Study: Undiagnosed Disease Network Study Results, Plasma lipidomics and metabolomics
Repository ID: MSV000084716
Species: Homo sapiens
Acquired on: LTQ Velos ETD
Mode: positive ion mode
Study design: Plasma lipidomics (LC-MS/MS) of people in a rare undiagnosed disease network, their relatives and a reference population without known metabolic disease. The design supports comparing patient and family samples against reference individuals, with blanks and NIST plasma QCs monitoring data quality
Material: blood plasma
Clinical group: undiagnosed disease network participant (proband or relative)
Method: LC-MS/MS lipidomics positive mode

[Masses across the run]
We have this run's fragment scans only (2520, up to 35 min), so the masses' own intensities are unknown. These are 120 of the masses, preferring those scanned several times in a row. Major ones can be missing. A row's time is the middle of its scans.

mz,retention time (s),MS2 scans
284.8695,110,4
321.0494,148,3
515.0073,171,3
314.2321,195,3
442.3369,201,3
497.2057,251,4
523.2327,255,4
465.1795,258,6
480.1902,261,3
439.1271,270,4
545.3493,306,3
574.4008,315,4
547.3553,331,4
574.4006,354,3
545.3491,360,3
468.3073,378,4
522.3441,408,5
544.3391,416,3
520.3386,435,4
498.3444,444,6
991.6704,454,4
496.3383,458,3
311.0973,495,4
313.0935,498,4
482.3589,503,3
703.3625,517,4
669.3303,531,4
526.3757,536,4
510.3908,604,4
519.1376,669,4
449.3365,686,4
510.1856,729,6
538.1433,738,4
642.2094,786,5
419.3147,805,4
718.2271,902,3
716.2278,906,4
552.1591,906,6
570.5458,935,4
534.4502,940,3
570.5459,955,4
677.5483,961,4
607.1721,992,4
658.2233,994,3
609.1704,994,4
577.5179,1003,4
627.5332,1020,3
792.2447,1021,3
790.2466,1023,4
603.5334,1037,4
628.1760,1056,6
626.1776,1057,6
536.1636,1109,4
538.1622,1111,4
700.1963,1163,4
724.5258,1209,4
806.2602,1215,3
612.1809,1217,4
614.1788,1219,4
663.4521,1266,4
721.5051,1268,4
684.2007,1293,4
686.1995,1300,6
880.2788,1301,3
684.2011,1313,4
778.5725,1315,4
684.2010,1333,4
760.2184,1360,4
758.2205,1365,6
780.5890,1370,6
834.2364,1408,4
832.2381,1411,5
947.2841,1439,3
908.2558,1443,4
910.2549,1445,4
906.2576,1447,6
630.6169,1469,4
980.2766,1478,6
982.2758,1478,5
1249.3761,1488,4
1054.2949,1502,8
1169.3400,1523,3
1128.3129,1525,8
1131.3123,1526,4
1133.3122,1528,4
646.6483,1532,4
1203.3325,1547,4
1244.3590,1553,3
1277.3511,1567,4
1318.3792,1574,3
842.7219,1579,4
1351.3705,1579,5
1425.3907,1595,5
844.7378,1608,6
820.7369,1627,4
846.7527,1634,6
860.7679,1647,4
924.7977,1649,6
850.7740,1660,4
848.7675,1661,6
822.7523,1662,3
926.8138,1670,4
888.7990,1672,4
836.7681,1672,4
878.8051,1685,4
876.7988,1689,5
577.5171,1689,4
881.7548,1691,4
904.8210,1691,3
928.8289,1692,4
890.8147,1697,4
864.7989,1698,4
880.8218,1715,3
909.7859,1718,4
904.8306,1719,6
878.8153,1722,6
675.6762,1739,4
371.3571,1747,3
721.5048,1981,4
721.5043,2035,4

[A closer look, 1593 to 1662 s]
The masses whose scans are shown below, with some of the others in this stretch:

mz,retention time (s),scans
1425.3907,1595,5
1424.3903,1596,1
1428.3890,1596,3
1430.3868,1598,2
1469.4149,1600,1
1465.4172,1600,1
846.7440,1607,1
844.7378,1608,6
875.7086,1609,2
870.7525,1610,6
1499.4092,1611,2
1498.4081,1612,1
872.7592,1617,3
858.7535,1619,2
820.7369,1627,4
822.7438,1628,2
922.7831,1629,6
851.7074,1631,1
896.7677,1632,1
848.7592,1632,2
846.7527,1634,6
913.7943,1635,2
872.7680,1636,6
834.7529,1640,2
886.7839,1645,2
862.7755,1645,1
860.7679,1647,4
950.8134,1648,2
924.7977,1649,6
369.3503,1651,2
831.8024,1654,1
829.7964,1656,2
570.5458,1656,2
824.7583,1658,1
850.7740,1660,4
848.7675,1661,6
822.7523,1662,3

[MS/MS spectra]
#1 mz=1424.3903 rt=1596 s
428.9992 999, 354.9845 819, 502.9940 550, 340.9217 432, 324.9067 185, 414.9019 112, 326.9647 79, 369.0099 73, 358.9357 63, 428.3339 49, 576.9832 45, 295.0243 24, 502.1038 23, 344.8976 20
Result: Likely siloxane background ion. A better scan would help confirm this. Estimated probability 0.93.

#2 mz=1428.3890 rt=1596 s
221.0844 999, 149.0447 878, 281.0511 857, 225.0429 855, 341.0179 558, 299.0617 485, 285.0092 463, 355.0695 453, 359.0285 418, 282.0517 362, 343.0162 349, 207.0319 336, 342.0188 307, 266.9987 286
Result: Small ions: 149.0447 C5H9O5+.

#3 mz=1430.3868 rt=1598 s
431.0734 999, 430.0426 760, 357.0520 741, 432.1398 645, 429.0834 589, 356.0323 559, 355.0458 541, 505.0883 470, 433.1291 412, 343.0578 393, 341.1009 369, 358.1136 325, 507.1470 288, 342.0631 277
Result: Likely siloxane background ion. A better scan would help confirm this. Estimated probability 0.89.

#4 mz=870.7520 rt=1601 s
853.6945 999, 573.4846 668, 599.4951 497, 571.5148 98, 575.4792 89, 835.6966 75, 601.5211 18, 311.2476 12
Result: Best ion formula, uncertain: C55H100NO6+.

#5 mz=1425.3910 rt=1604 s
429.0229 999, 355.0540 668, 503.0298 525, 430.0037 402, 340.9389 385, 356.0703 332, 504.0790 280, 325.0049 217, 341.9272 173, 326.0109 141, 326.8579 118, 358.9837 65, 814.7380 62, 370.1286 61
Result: Likely siloxane background ion. A better scan would help confirm this. Estimated probability 0.93.

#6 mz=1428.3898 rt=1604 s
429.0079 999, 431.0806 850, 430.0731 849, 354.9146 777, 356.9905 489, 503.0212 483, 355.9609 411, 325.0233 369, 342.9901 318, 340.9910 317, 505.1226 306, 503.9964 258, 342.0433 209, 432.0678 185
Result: Likely siloxane background ion. A better scan would help confirm this. Estimated probability 0.93.

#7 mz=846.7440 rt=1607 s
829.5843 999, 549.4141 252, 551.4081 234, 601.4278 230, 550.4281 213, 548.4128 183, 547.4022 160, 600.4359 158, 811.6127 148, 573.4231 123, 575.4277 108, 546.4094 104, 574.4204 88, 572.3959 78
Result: Best ion formula, uncertain: C53H98NO6+. What was isolated is the M+2 isotope of that ion.

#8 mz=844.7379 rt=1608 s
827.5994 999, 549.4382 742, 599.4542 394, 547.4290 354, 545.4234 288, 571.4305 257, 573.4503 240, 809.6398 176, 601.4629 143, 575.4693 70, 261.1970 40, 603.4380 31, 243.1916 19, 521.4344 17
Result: Best ion formula, uncertain: C53H98NO6+. Much of the strong signal is not assigned to this ion.

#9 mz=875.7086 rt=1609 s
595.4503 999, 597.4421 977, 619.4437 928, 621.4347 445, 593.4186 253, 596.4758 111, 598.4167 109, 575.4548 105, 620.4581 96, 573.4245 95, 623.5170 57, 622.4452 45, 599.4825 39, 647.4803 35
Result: Ion formula C55H96NaO6+; adduct and structure open. A better scan would help confirm this. Much of the strong signal is not assigned to this ion.

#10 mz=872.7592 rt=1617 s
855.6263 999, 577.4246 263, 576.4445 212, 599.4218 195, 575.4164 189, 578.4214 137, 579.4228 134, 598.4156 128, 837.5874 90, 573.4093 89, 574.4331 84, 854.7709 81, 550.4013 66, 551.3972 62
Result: Ion formula C55H100NO6+; adduct and structure open. What was isolated is the M+2 isotope of that ion.

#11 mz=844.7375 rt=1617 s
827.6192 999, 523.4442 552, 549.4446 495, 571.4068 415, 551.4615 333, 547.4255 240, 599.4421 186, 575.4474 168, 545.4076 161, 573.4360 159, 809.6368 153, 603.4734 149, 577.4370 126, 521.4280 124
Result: Best ion formula, uncertain: C53H98NO6+. Much of the strong signal is not assigned to this ion.

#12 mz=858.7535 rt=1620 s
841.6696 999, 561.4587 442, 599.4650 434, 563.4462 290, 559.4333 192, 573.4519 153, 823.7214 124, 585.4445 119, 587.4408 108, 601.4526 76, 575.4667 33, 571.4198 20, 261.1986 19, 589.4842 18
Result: Best ion formula, uncertain: C54H100NO6+. A better scan would help confirm this. Much of the strong signal is not assigned to this ion.

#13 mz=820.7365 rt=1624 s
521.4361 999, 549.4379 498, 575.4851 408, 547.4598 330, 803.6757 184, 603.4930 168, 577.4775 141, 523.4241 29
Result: Ion formula C51H98NO6+; adduct and structure open. A better scan would help confirm this.

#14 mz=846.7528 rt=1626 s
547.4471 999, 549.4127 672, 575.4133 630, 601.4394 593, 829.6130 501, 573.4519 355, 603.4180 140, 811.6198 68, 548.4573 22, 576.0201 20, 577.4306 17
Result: Best ion formula, uncertain: C53H100NO6+. A better scan would help confirm this. Much of the strong signal is not assigned to this ion.

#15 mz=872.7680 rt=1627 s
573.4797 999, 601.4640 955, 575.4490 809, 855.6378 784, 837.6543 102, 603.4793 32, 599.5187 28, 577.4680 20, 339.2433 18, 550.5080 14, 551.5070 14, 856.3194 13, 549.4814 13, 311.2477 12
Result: Best ion formula, uncertain: C55H102NO6+. Much of the strong signal is not assigned to this ion.

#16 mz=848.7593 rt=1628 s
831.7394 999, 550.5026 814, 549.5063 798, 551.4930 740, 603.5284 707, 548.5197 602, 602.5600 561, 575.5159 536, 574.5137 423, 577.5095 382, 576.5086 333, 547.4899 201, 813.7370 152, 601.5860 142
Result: Ion formula C53H100NO6+; adduct and structure open. What was isolated is the M+2 isotope of that ion.

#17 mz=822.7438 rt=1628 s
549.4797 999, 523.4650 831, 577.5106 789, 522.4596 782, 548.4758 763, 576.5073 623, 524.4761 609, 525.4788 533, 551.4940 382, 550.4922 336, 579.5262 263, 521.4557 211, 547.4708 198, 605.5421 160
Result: Ion formula C51H98NO6+; adduct and structure open. What was isolated is the M+2 isotope of that ion.

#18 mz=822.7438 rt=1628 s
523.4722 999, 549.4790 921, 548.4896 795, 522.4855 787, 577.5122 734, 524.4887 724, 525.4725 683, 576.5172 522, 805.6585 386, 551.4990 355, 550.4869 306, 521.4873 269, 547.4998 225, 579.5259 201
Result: Best ion formula, uncertain: C51H98NO6+. What was isolated is the M+2 isotope of that ion.

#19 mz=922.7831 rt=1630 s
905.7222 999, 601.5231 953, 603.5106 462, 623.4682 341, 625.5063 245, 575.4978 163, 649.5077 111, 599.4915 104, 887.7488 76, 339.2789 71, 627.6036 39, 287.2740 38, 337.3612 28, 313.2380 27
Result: Ion formula C59H104NO6+; adduct and structure open. Estimated probability 0.97.
Peak assignments:
887.7488 = C59H99O5+ (loss of H2O + NH3)
649.5077 = C42H67NO4+•
625.5063 = C40H67NO4+•
623.4682 = C40H63O5+
601.5231 = C42H67NO+•
599.4915 = C38H65NO4+•

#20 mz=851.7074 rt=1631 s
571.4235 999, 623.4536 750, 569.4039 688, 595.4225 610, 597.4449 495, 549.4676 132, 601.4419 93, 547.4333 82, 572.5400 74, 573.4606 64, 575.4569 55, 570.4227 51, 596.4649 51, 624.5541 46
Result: Best ion formula, uncertain: C55H95O6+. A better scan would help confirm this. Much of the strong signal is not assigned to this ion.

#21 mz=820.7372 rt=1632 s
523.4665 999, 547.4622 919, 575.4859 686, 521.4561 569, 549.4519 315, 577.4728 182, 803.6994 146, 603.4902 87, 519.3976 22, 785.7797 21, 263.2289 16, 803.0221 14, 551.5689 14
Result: Ion formula C51H98NO6+; adduct and structure open.

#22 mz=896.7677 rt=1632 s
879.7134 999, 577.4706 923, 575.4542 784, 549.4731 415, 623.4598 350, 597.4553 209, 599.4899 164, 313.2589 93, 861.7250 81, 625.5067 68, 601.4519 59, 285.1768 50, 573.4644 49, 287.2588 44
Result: Best ion formula, uncertain: C57H102NO6+. Estimated probability 0.76.
Peak assignments:
599.4899 = C38H65NO4+•
577.4706 = C35H63NO5+•
575.4542 = C35H61NO5+•
549.4731 = C34H63NO4+•
287.2588 = C17H35O3+

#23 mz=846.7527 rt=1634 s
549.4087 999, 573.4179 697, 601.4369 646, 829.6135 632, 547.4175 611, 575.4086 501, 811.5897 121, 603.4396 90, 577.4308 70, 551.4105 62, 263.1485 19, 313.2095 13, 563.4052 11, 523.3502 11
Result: Best ion formula, uncertain: C53H100NO6+. Much of the strong signal is not assigned to this ion.

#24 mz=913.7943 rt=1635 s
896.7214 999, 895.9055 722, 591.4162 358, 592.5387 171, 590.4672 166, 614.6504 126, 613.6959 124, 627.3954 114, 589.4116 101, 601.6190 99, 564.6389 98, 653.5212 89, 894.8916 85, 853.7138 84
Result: Best ion formula, uncertain: C57H105N2O6+. This ion alone may not settle the call.

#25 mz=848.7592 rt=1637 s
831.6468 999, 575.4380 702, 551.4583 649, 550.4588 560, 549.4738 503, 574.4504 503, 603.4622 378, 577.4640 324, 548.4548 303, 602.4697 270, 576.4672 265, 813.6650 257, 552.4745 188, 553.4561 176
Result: Best ion formula, uncertain: C53H100NO6+. What was isolated is the M+2 isotope of that ion.

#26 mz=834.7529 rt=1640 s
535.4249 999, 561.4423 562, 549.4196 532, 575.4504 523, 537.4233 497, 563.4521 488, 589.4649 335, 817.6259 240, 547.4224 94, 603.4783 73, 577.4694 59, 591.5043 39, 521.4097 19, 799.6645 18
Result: Best ion formula, uncertain: C52H100NO6+. Much of the strong signal is not assigned to this ion.

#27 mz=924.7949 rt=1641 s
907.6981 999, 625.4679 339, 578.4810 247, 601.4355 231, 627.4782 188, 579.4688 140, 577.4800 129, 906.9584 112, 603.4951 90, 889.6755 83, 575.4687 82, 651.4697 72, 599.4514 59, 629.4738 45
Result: Best ion formula, uncertain: C59H106NO6+. A better scan would help confirm this. Much of the strong signal is not assigned to this ion.

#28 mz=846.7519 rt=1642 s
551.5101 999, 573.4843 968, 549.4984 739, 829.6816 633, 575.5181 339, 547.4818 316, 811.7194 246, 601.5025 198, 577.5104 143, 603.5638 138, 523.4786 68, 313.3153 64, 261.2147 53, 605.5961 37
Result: Ion formula C53H100NO6+; adduct and structure open.

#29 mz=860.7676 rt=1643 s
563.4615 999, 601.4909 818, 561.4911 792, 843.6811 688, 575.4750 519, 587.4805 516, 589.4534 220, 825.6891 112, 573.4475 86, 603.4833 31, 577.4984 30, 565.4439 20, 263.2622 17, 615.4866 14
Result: Best ion formula, uncertain: C54H102NO6+. A better scan would help confirm this. Much of the strong signal is not assigned to this ion.

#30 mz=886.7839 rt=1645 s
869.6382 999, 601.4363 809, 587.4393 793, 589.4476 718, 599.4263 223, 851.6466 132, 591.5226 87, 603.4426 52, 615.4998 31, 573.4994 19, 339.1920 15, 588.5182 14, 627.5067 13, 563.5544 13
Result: Best ion formula, uncertain: C56H104NO6+. Much of the strong signal is not assigned to this ion.

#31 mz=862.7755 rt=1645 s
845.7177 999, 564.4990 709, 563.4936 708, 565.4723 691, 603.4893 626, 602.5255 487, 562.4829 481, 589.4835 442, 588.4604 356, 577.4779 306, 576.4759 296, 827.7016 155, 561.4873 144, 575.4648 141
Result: Best ion formula, uncertain: C54H102NO6+. What was isolated is the M+2 isotope of that ion.

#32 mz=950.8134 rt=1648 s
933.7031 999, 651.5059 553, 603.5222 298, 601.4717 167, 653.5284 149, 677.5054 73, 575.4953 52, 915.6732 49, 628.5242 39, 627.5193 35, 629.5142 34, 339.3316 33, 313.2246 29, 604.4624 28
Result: Best ion formula, uncertain: C61H108NO6+. Much of the strong signal is not assigned to this ion.

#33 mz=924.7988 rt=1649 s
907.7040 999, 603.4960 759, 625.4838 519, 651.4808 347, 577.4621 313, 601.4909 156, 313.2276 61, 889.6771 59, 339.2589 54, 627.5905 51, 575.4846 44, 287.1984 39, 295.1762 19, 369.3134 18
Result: Best ion formula, uncertain: C59H106NO6+. Much of the strong signal is not assigned to this ion.

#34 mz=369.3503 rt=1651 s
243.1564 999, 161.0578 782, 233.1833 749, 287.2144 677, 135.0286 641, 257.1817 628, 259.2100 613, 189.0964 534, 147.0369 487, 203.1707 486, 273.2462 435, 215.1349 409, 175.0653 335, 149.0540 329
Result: Ion formula C27H45+; adduct and structure open. A better scan would help confirm this. Much of the strong signal is not assigned to this ion.

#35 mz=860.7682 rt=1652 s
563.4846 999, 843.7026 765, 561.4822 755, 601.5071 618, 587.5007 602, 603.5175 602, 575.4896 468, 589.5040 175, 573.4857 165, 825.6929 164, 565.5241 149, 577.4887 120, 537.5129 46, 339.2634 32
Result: Ion formula C54H102NO6+; adduct and structure open.

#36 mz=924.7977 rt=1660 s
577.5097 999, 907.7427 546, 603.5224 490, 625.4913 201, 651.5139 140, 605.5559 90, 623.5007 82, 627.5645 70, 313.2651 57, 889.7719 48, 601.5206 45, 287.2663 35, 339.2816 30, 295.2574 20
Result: Ion formula C59H106NO6+; adduct and structure open. A better scan would help confirm this.

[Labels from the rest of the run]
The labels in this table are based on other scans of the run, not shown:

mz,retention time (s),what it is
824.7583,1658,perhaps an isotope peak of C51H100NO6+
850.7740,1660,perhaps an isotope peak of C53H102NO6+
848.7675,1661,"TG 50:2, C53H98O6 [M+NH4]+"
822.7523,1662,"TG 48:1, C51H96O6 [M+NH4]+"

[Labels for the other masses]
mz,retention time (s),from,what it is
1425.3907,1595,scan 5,probably a siloxane background ion
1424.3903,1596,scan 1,probably a siloxane background ion
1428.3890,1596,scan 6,probably a siloxane background ion
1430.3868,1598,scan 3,probably a siloxane background ion
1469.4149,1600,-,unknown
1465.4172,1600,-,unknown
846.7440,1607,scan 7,perhaps an isotope peak of C53H98NO6+
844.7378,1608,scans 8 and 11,tentatively C53H98NO6+ (the spectrum may be mixed)
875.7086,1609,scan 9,probably C55H96NaO6+ (the spectrum may be mixed)
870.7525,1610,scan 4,tentatively C55H100NO6+
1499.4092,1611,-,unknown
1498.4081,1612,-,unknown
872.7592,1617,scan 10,perhaps an isotope peak of C55H100NO6+
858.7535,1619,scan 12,tentatively C54H100NO6+ (the spectrum may be mixed)
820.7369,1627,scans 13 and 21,probably C51H98NO6+
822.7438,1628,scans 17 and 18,perhaps an isotope peak of C51H98NO6+
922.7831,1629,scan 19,C59H104NO6+
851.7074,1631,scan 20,tentatively C55H95O6+ (the spectrum may be mixed)
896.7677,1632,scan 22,tentatively C57H102NO6+
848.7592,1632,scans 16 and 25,perhaps an isotope peak of C53H100NO6+
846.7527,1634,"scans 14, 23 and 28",tentatively C53H100NO6+ (the spectrum may be mixed)
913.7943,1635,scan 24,tentatively C57H105N2O6+
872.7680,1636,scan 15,tentatively C55H102NO6+ (the spectrum may be mixed)
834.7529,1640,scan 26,tentatively C52H100NO6+ (the spectrum may be mixed)
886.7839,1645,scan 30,tentatively C56H104NO6+ (the spectrum may be mixed)
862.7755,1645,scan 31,perhaps an isotope peak of C54H102NO6+
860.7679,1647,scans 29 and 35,tentatively C54H102NO6+ (the spectrum may be mixed)
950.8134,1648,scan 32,tentatively C61H108NO6+ (the spectrum may be mixed)
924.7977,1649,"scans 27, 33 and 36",tentatively C59H106NO6+ (the spectrum may be mixed)
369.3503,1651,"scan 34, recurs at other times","probably C27H45+ (the spectrum may be mixed) (perhaps background, or a peak's tail)"
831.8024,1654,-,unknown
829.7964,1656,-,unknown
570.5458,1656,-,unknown